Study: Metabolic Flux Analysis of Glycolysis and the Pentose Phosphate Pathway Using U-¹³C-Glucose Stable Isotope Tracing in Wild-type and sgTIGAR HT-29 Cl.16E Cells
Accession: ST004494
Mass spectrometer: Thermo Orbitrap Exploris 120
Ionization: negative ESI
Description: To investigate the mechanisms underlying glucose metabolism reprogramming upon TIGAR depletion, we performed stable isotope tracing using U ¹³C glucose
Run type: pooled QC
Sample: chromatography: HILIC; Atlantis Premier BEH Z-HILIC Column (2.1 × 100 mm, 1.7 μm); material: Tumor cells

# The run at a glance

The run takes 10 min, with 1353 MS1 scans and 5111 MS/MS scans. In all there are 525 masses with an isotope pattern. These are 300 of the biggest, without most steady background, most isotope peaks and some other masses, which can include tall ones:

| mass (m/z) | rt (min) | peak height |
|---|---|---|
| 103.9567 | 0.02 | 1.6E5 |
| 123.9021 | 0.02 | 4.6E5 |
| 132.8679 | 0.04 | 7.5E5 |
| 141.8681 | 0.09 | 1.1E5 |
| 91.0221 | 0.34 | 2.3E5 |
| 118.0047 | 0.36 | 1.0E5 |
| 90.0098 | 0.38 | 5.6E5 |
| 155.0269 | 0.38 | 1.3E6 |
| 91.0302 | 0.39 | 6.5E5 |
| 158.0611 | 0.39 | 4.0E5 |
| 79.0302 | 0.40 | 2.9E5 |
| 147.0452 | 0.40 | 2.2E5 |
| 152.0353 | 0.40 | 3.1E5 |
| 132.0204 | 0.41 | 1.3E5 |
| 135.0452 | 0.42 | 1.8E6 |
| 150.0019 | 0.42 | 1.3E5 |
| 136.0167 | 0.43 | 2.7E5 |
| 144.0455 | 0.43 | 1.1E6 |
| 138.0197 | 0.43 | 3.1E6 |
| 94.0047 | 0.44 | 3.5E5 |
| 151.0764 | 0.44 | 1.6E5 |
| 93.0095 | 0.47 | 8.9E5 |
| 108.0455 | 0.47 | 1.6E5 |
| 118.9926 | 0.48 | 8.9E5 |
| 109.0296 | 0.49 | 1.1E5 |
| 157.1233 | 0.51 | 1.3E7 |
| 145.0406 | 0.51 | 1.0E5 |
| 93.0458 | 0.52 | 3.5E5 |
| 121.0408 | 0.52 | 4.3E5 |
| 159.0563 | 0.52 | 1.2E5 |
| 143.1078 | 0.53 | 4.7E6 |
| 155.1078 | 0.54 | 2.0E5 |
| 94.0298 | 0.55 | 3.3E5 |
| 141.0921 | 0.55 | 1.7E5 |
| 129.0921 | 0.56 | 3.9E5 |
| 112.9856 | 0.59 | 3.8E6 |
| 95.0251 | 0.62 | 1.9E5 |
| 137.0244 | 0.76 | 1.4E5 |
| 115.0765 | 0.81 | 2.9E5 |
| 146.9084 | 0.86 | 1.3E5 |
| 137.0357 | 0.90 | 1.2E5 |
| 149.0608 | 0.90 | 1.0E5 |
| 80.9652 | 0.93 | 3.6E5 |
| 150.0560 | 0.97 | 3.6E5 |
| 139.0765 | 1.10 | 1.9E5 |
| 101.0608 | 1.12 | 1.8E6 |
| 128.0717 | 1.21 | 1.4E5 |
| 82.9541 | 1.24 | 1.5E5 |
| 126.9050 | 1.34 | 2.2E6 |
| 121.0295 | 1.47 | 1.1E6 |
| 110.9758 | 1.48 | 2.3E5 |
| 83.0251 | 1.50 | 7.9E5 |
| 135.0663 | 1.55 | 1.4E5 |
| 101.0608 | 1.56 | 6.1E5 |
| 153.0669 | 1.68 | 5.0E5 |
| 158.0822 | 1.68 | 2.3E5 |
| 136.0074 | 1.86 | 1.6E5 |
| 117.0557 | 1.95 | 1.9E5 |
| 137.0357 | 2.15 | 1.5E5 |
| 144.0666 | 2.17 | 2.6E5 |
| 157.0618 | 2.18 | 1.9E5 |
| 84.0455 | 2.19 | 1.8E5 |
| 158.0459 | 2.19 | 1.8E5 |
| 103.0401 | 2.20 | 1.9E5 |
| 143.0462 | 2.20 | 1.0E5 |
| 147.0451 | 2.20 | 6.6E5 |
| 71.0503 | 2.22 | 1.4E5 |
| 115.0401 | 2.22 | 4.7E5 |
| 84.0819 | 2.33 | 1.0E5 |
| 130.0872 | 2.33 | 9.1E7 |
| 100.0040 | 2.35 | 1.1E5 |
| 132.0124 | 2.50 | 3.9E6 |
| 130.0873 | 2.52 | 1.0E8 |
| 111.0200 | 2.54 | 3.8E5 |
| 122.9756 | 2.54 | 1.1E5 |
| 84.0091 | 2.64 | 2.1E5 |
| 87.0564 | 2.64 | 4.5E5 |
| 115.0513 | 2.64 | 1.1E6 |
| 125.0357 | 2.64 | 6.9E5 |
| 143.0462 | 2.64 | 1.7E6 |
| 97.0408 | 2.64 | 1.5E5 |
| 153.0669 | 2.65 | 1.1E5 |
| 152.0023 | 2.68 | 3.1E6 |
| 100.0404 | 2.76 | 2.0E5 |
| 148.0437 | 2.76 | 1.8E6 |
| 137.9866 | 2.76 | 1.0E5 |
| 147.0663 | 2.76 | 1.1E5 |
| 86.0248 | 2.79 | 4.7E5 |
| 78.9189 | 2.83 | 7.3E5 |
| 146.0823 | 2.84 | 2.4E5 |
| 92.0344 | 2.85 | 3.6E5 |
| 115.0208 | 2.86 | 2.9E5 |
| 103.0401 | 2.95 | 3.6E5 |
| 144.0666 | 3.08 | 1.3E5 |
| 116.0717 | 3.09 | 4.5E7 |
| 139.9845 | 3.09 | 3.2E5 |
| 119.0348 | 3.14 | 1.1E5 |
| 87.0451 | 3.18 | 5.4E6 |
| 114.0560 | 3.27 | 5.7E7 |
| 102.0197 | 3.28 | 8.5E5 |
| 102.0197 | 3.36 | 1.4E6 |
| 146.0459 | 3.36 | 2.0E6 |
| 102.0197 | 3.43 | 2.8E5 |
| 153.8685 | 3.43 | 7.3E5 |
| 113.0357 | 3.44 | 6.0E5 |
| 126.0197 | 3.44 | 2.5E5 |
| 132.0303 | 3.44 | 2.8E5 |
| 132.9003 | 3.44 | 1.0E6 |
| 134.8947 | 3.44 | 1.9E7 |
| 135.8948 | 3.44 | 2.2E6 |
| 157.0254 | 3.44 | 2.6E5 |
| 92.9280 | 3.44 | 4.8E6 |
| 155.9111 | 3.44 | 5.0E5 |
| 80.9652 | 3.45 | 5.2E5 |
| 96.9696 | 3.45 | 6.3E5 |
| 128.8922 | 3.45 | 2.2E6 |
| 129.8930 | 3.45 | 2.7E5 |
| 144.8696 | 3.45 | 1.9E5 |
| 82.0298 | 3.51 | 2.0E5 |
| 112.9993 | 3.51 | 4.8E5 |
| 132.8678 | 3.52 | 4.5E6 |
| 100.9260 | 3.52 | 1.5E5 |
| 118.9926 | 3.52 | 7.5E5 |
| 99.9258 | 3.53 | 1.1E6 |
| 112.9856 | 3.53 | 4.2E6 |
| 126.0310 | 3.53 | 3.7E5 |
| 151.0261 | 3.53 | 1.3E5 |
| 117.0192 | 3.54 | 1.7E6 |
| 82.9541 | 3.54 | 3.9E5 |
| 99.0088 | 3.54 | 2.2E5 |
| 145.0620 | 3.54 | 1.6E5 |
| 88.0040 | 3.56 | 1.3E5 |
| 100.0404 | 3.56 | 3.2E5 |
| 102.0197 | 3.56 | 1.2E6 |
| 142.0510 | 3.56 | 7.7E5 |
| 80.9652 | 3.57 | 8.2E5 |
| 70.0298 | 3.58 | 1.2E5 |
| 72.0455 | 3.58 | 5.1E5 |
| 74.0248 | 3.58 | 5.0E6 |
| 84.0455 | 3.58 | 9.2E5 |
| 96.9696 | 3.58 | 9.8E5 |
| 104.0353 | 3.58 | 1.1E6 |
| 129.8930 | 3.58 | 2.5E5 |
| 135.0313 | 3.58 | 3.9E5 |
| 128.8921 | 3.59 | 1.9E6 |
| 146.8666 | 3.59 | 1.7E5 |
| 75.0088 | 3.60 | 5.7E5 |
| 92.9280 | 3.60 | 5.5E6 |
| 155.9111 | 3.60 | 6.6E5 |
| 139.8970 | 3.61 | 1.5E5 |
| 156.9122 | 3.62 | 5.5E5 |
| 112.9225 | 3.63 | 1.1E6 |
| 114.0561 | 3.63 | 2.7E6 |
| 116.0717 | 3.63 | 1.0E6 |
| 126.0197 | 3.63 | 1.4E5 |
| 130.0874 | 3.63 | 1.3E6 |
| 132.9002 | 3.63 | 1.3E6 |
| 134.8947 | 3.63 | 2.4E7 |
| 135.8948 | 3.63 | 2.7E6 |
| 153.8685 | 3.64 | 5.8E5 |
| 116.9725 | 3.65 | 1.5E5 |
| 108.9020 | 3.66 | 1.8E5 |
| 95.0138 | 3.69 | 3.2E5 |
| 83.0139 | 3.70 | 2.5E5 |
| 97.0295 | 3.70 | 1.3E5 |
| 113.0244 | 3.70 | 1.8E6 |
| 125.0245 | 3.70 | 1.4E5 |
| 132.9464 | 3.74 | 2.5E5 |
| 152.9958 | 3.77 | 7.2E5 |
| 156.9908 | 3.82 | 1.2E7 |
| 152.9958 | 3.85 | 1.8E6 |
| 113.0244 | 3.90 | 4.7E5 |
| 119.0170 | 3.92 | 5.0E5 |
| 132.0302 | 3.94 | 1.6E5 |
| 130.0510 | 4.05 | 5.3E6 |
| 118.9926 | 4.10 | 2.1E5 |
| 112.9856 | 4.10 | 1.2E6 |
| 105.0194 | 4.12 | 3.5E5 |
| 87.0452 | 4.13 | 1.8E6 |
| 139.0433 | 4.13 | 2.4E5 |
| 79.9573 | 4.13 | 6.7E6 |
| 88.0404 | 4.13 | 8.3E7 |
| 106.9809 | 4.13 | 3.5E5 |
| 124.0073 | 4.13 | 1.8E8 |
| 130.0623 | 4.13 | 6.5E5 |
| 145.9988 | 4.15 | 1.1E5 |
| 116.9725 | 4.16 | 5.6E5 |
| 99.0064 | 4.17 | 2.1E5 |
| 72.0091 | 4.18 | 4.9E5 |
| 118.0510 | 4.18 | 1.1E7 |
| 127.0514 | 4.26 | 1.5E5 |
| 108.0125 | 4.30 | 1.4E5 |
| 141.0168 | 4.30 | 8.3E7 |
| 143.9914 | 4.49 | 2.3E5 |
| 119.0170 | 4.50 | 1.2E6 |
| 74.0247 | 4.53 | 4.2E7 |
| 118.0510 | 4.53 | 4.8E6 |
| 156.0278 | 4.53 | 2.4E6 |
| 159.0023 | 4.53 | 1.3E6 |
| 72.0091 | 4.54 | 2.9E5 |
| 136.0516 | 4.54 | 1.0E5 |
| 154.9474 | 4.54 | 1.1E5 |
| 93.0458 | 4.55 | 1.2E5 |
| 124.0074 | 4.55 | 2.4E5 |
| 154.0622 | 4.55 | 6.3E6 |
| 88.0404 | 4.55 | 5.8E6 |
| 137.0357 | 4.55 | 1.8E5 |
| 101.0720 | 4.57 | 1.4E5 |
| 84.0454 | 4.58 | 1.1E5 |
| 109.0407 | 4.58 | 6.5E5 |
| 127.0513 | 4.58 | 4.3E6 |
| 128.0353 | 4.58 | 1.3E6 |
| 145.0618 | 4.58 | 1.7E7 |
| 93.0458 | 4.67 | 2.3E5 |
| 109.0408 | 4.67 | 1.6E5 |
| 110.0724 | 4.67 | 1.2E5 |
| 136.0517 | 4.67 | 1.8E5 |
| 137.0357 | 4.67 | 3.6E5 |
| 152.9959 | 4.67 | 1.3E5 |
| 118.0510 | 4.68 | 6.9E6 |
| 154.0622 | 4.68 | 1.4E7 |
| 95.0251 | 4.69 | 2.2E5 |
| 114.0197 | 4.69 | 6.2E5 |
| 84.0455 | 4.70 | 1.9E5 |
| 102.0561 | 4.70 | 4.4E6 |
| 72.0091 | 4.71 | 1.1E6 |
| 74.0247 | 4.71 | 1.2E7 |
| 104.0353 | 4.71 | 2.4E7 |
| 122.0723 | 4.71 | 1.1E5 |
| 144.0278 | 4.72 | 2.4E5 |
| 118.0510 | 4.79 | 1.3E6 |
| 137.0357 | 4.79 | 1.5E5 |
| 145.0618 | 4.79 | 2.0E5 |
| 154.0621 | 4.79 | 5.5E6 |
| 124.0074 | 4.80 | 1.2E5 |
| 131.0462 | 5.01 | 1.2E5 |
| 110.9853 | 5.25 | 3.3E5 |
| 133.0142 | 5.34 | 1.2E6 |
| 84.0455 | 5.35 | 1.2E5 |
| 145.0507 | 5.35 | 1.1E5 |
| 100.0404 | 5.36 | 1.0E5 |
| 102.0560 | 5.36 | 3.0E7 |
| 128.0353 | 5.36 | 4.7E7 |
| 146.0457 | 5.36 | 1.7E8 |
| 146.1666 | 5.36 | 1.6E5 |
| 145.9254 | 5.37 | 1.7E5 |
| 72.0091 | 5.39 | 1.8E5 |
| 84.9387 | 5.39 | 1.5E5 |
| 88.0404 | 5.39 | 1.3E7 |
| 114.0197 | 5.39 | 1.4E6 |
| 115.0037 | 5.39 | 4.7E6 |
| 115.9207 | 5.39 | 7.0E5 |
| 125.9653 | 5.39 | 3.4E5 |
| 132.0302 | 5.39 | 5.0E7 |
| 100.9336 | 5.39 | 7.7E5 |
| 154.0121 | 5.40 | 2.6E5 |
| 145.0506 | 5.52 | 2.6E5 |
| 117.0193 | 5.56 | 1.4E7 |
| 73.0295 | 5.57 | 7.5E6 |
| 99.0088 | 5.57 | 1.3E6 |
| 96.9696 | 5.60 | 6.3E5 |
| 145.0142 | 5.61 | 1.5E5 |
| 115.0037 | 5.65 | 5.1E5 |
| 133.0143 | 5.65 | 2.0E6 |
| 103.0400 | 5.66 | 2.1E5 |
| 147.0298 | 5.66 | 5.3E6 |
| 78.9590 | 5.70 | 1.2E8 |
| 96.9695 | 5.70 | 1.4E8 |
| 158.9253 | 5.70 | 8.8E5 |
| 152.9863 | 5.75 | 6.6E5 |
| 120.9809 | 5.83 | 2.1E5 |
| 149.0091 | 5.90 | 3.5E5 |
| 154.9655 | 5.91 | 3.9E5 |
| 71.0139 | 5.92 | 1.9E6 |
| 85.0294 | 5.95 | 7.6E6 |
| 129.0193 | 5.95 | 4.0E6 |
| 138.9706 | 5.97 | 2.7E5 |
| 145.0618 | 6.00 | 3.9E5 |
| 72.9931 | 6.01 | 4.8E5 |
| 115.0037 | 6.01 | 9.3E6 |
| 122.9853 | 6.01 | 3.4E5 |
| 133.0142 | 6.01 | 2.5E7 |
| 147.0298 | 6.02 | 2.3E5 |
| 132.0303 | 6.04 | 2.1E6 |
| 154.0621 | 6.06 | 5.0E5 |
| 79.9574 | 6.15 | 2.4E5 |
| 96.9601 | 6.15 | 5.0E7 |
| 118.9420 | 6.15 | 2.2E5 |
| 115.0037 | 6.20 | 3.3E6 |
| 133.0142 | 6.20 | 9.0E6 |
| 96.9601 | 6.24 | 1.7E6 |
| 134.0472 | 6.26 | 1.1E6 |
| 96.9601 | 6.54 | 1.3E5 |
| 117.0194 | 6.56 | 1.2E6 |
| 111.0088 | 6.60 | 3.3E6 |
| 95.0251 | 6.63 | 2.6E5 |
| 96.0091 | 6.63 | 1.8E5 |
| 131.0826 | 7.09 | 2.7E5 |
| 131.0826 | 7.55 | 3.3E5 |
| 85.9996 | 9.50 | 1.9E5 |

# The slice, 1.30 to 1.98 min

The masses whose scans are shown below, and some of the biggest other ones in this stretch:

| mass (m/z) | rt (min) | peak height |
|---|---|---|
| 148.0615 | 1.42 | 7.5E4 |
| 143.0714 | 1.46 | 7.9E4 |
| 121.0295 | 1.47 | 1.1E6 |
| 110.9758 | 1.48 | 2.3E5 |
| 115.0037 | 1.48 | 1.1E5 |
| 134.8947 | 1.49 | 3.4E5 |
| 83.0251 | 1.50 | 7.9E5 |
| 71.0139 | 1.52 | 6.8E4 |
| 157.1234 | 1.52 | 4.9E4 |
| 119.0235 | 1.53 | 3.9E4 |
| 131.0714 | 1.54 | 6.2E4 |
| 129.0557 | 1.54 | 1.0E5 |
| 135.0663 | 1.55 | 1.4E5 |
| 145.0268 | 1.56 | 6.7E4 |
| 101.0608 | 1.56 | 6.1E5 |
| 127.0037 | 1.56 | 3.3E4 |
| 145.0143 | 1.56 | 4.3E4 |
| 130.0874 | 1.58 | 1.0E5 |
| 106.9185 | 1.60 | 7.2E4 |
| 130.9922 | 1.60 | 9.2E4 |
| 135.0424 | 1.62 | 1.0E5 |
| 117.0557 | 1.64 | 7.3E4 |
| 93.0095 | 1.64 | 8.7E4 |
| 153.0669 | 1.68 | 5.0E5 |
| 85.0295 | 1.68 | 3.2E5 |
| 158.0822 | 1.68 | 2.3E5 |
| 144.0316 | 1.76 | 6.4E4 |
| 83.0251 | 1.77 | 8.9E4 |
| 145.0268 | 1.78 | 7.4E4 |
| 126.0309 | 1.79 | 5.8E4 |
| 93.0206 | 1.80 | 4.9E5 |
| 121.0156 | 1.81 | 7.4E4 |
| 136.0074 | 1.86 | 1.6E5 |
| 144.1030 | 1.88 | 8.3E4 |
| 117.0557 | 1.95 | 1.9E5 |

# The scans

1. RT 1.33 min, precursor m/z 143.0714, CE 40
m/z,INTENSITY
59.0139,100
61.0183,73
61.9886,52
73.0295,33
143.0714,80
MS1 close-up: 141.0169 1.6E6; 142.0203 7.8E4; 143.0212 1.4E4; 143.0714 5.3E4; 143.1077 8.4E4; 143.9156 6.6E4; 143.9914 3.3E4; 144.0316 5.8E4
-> The ion is C7H11O3-.
Peaks: 143.0714 = precursor; 73.0295 = C3H5O2- (loss of C4H6O); 59.0139 = C2H3O2- (loss of C5H8O)

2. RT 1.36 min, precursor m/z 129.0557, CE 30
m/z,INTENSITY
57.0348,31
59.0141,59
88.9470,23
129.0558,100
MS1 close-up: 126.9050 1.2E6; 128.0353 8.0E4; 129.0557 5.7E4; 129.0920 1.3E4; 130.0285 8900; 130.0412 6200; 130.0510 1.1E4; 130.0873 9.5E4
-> The ion is C6H9O3-.
Peaks: 129.0558 = precursor; 59.0141 = C2H3O2- (loss of C4H6O); 57.0348 = C3H5O- (loss of C3H4O2)

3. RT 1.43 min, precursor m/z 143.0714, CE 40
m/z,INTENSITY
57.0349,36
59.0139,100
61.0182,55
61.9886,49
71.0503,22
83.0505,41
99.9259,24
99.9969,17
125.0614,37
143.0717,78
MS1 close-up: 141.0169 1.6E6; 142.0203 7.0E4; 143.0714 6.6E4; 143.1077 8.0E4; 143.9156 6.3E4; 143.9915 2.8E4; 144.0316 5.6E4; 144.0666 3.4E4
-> The ion is C7H11O3-.
Peaks: 143.0717 = precursor; 125.0614 = C7H9O2- (loss of H2O); 83.0505 = C5H7O- (loss of C2H4O2); 71.0503 = C4H7O- (loss of C3H4O2); 59.0139 = C2H3O2- (loss of C5H8O); 57.0349 = C3H5O- (loss of C4H6O2)

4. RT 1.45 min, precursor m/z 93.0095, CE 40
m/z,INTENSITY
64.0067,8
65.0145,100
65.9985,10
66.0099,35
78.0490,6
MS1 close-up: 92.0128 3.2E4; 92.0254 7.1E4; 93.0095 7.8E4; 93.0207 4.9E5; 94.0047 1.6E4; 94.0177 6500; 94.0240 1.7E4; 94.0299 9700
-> C4HN2O-; most likely C4H2N2O as [M-H]-. No structure assigned.
Candidates for C4H2N2O [M-H]-, with the chance of each: 2-(hydroxymethylidene)propanedinitrile, N#CC(C#N)=CO 0.23; not listed 0.77
Peaks: 65.9985 = C3NO- (loss of HCN); 65.0145 = C3HN2- (loss of CO)

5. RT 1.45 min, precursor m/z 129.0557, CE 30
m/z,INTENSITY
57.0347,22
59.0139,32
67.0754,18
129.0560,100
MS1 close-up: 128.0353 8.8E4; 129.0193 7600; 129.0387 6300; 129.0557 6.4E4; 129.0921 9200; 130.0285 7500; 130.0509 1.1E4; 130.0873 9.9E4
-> The ion is C6H9O3-.
Peaks: 129.0560 = precursor; 59.0139 = C2H3O2- (loss of C4H6O); 57.0347 = C3H5O- (loss of C3H4O2)

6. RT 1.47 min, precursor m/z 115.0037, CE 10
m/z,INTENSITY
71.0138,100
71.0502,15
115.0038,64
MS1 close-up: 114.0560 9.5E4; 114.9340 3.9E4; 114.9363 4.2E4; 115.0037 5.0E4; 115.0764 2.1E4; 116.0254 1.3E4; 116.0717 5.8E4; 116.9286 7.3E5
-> The ion is C4H3O4-.
Peaks: 115.0038 = precursor; 71.0138 = C3H3O2- (loss of CO2)

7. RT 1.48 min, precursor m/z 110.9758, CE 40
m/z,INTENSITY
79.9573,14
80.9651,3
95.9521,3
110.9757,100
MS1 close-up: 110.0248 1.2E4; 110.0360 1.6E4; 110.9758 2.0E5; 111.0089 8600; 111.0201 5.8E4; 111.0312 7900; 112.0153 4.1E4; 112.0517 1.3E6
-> [M-H]- of CH4O4S, probably Methyl bisulfate, COS(=O)(=O)O. Class: Organic sulfuric acids and derivatives.
Candidates for CH4O4S [M-H]-, with the chance of each: Methyl bisulfate, COS(=O)(=O)O 0.81; not listed 0.19
Peaks: 110.9757 = precursor; 80.9651 = HO3S- (loss of CH2O)

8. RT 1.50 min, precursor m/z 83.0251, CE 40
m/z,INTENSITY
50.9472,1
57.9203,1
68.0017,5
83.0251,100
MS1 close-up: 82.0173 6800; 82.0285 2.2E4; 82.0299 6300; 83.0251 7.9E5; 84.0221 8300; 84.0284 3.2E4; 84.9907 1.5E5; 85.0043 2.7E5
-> C3H3N2O-; most likely C3H4N2O as [M-H]-. No structure assigned.
Peaks: 83.0251 = precursor; 68.0017 = C2N2O-•

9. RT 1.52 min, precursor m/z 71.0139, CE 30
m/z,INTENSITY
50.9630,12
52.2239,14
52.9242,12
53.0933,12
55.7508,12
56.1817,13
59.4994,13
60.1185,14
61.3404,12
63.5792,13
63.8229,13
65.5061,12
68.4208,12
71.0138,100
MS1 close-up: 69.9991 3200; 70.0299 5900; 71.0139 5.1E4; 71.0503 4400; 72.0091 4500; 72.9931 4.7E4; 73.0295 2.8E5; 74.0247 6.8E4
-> Ion formula probably C3H3O2-. Some main peaks are unassigned, so the spectrum may be mixed.

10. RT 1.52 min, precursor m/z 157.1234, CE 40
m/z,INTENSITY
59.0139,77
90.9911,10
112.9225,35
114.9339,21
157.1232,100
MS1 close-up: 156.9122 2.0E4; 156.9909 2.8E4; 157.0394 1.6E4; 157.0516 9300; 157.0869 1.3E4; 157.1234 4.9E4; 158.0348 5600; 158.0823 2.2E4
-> C9H17O2-; most likely C9H18O2 as [M-H]-. No structure assigned.
Candidates for C9H18O2 [M-H]-, with the chance of each: Heptyl acetate, CCCCCCCOC(C)=O 0.27; 3,5,5-trimethyl-hexanoic acid, CC(CC(=O)O)CC(C)(C)C 0.07; not listed 0.66
Peaks: 157.1232 = precursor; 59.0139 = C2H3O2- (loss of C7H14)

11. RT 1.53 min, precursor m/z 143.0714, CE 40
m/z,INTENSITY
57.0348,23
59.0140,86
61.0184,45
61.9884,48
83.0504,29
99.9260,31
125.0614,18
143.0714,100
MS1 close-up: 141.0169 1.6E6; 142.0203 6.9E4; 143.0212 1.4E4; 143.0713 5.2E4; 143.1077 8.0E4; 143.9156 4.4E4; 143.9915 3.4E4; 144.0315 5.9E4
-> The ion is C7H11O3-.
Peaks: 143.0714 = precursor; 125.0614 = C7H9O2- (loss of H2O); 83.0504 = C5H7O- (loss of C2H4O2); 59.0140 = C2H3O2- (loss of C5H8O); 57.0348 = C3H5O- (loss of C4H6O2)

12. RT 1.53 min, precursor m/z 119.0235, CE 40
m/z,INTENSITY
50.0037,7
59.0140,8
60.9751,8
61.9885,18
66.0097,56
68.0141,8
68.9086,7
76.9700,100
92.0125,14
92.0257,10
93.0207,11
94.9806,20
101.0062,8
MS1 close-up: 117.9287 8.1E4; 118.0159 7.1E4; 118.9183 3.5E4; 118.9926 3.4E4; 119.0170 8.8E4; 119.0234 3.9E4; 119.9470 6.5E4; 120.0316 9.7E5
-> Fragments with one fitting formula: 68.0141 C3H2NO-, 59.0140 C2H3O2-. The spectrum may be mixed.

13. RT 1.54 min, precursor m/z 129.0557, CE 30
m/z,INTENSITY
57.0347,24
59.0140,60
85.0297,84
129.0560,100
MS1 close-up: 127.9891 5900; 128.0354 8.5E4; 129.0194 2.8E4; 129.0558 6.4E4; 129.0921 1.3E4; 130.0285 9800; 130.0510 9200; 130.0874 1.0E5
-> The ion is C6H9O3-.
Peaks: 129.0560 = precursor; 85.0297 = C4H5O2- (loss of C2H4O); 59.0140 = C2H3O2- (loss of C4H6O); 57.0347 = C3H5O- (loss of C3H4O2)

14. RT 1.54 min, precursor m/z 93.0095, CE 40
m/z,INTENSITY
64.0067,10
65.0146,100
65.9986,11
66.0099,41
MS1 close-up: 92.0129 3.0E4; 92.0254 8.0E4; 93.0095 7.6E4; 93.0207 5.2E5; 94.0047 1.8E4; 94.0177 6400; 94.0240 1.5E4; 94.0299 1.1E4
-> C4HN2O-; most likely C4H2N2O as [M-H]-. No structure assigned.
Candidates for C4H2N2O [M-H]-, with the chance of each: 2-(hydroxymethylidene)propanedinitrile, N#CC(C#N)=CO 0.23; not listed 0.77
Peaks: 65.9986 = C3NO- (loss of HCN); 65.0146 = C3HN2- (loss of CO); 64.0067 = C3N2-•

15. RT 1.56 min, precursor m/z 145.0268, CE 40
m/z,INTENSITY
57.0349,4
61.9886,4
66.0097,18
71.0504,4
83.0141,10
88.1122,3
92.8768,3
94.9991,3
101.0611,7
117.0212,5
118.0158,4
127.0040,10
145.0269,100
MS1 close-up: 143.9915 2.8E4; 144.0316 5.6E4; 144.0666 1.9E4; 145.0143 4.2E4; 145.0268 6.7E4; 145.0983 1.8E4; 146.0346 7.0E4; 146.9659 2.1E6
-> The ion is C5HN6-. A better scan would help confirm this. The spectrum may be mixed.

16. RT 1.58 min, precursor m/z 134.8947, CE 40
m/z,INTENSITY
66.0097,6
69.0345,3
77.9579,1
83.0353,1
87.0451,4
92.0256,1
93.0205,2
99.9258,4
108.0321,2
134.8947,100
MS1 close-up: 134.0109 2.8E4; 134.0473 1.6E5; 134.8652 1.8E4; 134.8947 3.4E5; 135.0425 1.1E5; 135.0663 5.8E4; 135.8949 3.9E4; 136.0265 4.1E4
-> Not annotated.

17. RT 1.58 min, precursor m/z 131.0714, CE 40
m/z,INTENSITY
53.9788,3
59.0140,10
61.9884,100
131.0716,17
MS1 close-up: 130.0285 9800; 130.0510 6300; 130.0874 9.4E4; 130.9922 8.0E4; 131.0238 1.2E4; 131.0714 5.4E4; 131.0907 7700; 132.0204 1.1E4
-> The ion is C6H11O3-. Some main peaks are unassigned, so the spectrum may be mixed. The spectrum may be mixed.

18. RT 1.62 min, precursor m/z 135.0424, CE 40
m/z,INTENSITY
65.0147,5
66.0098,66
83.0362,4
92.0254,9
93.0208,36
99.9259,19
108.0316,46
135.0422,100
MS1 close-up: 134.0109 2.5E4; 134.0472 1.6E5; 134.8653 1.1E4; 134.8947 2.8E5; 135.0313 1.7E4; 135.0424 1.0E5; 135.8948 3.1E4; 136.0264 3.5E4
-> C4H3N6-; most likely C4H4N6 as [M-H]-. No structure assigned.

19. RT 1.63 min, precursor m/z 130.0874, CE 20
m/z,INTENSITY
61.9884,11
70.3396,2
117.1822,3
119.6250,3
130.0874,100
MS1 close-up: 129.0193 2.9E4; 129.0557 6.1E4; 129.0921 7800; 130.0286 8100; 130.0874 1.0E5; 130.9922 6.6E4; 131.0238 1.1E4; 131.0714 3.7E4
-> The ion is C6H12NO2-. A better scan would help confirm this.

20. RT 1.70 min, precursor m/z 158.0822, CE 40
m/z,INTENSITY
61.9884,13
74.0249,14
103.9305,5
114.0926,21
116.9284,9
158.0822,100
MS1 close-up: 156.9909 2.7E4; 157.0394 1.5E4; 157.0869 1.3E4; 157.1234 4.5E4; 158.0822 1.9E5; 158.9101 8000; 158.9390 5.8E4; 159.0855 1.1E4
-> The ion is C7H12NO3-. Class: Carboxylic acids and derivatives.
Peaks: 158.0822 = precursor; 114.0926 = C6H12NO- (loss of CO2); 74.0249 = C2H4NO2- (loss of C5H8O)

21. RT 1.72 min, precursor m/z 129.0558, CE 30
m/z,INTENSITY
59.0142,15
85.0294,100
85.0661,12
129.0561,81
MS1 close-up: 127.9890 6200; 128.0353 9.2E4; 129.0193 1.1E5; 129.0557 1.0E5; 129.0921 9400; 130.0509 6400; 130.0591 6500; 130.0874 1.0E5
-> The ion is C6H9O3-.
Peaks: 129.0561 = precursor; 85.0661 = C5H9O- (loss of CO2); 85.0294 = C4H5O2- (loss of C2H4O); 59.0142 = C2H3O2- (loss of C4H6O)

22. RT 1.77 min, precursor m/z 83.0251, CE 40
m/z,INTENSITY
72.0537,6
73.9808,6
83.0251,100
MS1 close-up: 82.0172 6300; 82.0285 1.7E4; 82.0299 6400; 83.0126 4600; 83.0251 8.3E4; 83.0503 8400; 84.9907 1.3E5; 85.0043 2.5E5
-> The ion is C3H3N2O-. A better scan would help confirm this.

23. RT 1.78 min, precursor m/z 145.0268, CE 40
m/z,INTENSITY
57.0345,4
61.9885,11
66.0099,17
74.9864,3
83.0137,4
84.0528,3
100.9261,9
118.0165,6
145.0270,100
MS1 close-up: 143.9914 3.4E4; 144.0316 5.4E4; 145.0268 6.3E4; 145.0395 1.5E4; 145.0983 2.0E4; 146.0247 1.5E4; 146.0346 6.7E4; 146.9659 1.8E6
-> Ion formula probably C5HN6-. This spectrum alone may not be enough to confirm it. The spectrum may be mixed.

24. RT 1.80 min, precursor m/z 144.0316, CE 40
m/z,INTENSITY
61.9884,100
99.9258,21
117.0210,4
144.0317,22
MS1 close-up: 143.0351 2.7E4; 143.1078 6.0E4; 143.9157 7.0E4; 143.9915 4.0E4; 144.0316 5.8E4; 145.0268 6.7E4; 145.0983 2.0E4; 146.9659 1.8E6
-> Ion formula probably C6H2N5-. Some main peaks are unassigned, so the spectrum may be mixed. The spectrum may be mixed.

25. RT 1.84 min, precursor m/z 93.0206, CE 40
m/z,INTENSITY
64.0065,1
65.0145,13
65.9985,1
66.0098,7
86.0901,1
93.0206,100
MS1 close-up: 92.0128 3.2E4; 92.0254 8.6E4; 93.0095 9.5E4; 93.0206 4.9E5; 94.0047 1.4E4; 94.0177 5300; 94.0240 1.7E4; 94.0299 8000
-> C3HN4-; most likely C3H2N4 as [M-H]-. No structure assigned.

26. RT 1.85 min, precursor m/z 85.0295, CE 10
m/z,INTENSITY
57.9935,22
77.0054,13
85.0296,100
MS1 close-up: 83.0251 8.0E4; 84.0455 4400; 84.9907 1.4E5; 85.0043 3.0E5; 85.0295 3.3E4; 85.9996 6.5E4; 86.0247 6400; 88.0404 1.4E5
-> The ion is C4H5O2-. Possibly formed in the source. The spectrum may be mixed.

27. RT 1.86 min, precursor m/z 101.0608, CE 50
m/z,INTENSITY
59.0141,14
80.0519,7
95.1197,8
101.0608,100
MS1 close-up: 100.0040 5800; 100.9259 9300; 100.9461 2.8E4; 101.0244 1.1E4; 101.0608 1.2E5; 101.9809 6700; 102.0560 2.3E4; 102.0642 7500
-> C5H9O2-; most likely C5H10O2 as [M-H]-. No structure assigned.

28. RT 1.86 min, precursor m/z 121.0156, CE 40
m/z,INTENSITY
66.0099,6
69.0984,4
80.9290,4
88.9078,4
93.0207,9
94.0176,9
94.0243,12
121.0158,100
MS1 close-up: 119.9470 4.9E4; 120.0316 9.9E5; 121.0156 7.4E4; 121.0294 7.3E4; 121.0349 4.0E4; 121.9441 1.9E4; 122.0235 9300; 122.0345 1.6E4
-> Ion formula probably C4HN4O-. The spectrum may be mixed.

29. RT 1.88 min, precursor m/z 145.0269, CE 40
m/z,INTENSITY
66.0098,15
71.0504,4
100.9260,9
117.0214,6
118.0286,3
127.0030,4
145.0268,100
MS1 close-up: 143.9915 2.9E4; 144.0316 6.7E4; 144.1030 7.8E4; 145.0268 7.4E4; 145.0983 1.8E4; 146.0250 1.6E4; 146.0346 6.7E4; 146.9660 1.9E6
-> Ion formula probably C5HN6-. The spectrum may be mixed.

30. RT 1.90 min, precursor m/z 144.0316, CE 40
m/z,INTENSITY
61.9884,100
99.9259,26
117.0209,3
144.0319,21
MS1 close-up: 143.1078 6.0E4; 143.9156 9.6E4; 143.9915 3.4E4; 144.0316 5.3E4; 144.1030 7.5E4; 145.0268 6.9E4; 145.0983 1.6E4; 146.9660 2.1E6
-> Ion formula probably C6H2N5-. Some main peaks are unassigned, so the spectrum may be mixed. The spectrum may be mixed.

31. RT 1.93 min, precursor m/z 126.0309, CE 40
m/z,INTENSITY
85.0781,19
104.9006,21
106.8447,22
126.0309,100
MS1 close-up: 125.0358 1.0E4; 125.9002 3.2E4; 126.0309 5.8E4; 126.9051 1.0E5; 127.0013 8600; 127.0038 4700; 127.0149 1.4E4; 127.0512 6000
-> Ion formula probably C4H4N3O2-.

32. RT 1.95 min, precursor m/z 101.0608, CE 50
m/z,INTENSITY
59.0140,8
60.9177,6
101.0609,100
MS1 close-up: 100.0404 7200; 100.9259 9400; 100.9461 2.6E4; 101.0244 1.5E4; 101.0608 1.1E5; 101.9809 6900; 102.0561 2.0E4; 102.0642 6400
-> C5H9O2-; most likely C5H10O2 as [M-H]-. No structure assigned. A better scan would help confirm this.
Peaks: 101.0609 = precursor; 59.0140 = C2H3O2- (loss of C3H6)

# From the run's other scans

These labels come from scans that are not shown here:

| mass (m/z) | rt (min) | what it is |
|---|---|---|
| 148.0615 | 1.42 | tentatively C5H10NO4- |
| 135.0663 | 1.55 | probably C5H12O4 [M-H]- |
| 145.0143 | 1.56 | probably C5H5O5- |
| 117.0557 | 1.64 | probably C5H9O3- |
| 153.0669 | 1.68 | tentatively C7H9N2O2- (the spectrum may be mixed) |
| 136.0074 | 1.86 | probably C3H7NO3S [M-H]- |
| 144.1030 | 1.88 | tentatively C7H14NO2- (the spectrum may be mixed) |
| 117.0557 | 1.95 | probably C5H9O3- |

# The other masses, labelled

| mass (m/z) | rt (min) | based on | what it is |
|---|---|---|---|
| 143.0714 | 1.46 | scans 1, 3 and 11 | C7H11O3- |
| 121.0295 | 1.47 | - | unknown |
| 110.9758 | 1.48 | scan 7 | likely Methyl bisulfate, CH4O4S [M-H]- |
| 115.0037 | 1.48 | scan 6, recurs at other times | C4H3O4- (perhaps background, or a peak's tail) |
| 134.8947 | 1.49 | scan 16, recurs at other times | unknown (perhaps background, or a peak's tail) |
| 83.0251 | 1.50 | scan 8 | probably C3H4N2O [M-H]- |
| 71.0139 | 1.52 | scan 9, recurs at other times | tentatively C3H3O2- (the spectrum may be mixed) (perhaps background, or a peak's tail) |
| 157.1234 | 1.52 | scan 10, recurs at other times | probably C9H18O2 [M-H]- (perhaps background, or a peak's tail) |
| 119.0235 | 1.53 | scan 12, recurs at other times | unknown (perhaps background, or a peak's tail) |
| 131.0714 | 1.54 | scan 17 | probably C6H11O3- (the spectrum may be mixed) |
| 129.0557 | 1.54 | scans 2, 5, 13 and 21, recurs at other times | C6H9O3- (perhaps background, or a peak's tail) |
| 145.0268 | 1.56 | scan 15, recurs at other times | probably C5HN6- (the spectrum may be mixed) (perhaps background, or a peak's tail) |
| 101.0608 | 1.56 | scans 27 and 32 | probably C5H10O2 [M-H]- |
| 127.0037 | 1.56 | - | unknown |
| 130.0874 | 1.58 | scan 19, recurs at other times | probably C6H12NO2- (perhaps background, or a peak's tail) |
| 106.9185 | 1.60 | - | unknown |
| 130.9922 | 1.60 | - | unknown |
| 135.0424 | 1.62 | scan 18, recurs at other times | probably C4H4N6 [M-H]- (perhaps background, or a peak's tail) |
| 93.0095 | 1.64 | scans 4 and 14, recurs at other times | probably C4H2N2O [M-H]- (perhaps background, or a peak's tail) |
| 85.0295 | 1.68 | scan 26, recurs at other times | probably C4H5O2- (the spectrum may be mixed) (perhaps background, or a peak's tail) |
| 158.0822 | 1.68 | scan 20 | C7H12NO3- |
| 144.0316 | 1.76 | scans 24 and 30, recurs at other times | tentatively C6H2N5- (the spectrum may be mixed) (perhaps background, or a peak's tail) |
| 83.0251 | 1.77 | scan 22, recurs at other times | probably C3H3N2O- (perhaps background, or a peak's tail) |
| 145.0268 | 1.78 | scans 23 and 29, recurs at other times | tentatively C5HN6- (the spectrum may be mixed) (perhaps background, or a peak's tail) |
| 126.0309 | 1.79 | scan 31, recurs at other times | tentatively C4H4N3O2- (perhaps background, or a peak's tail) |
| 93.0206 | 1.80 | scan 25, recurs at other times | probably C3H2N4 [M-H]- (perhaps background, or a peak's tail) |
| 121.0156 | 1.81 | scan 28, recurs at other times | tentatively C4HN4O- (the spectrum may be mixed) (perhaps background, or a peak's tail) |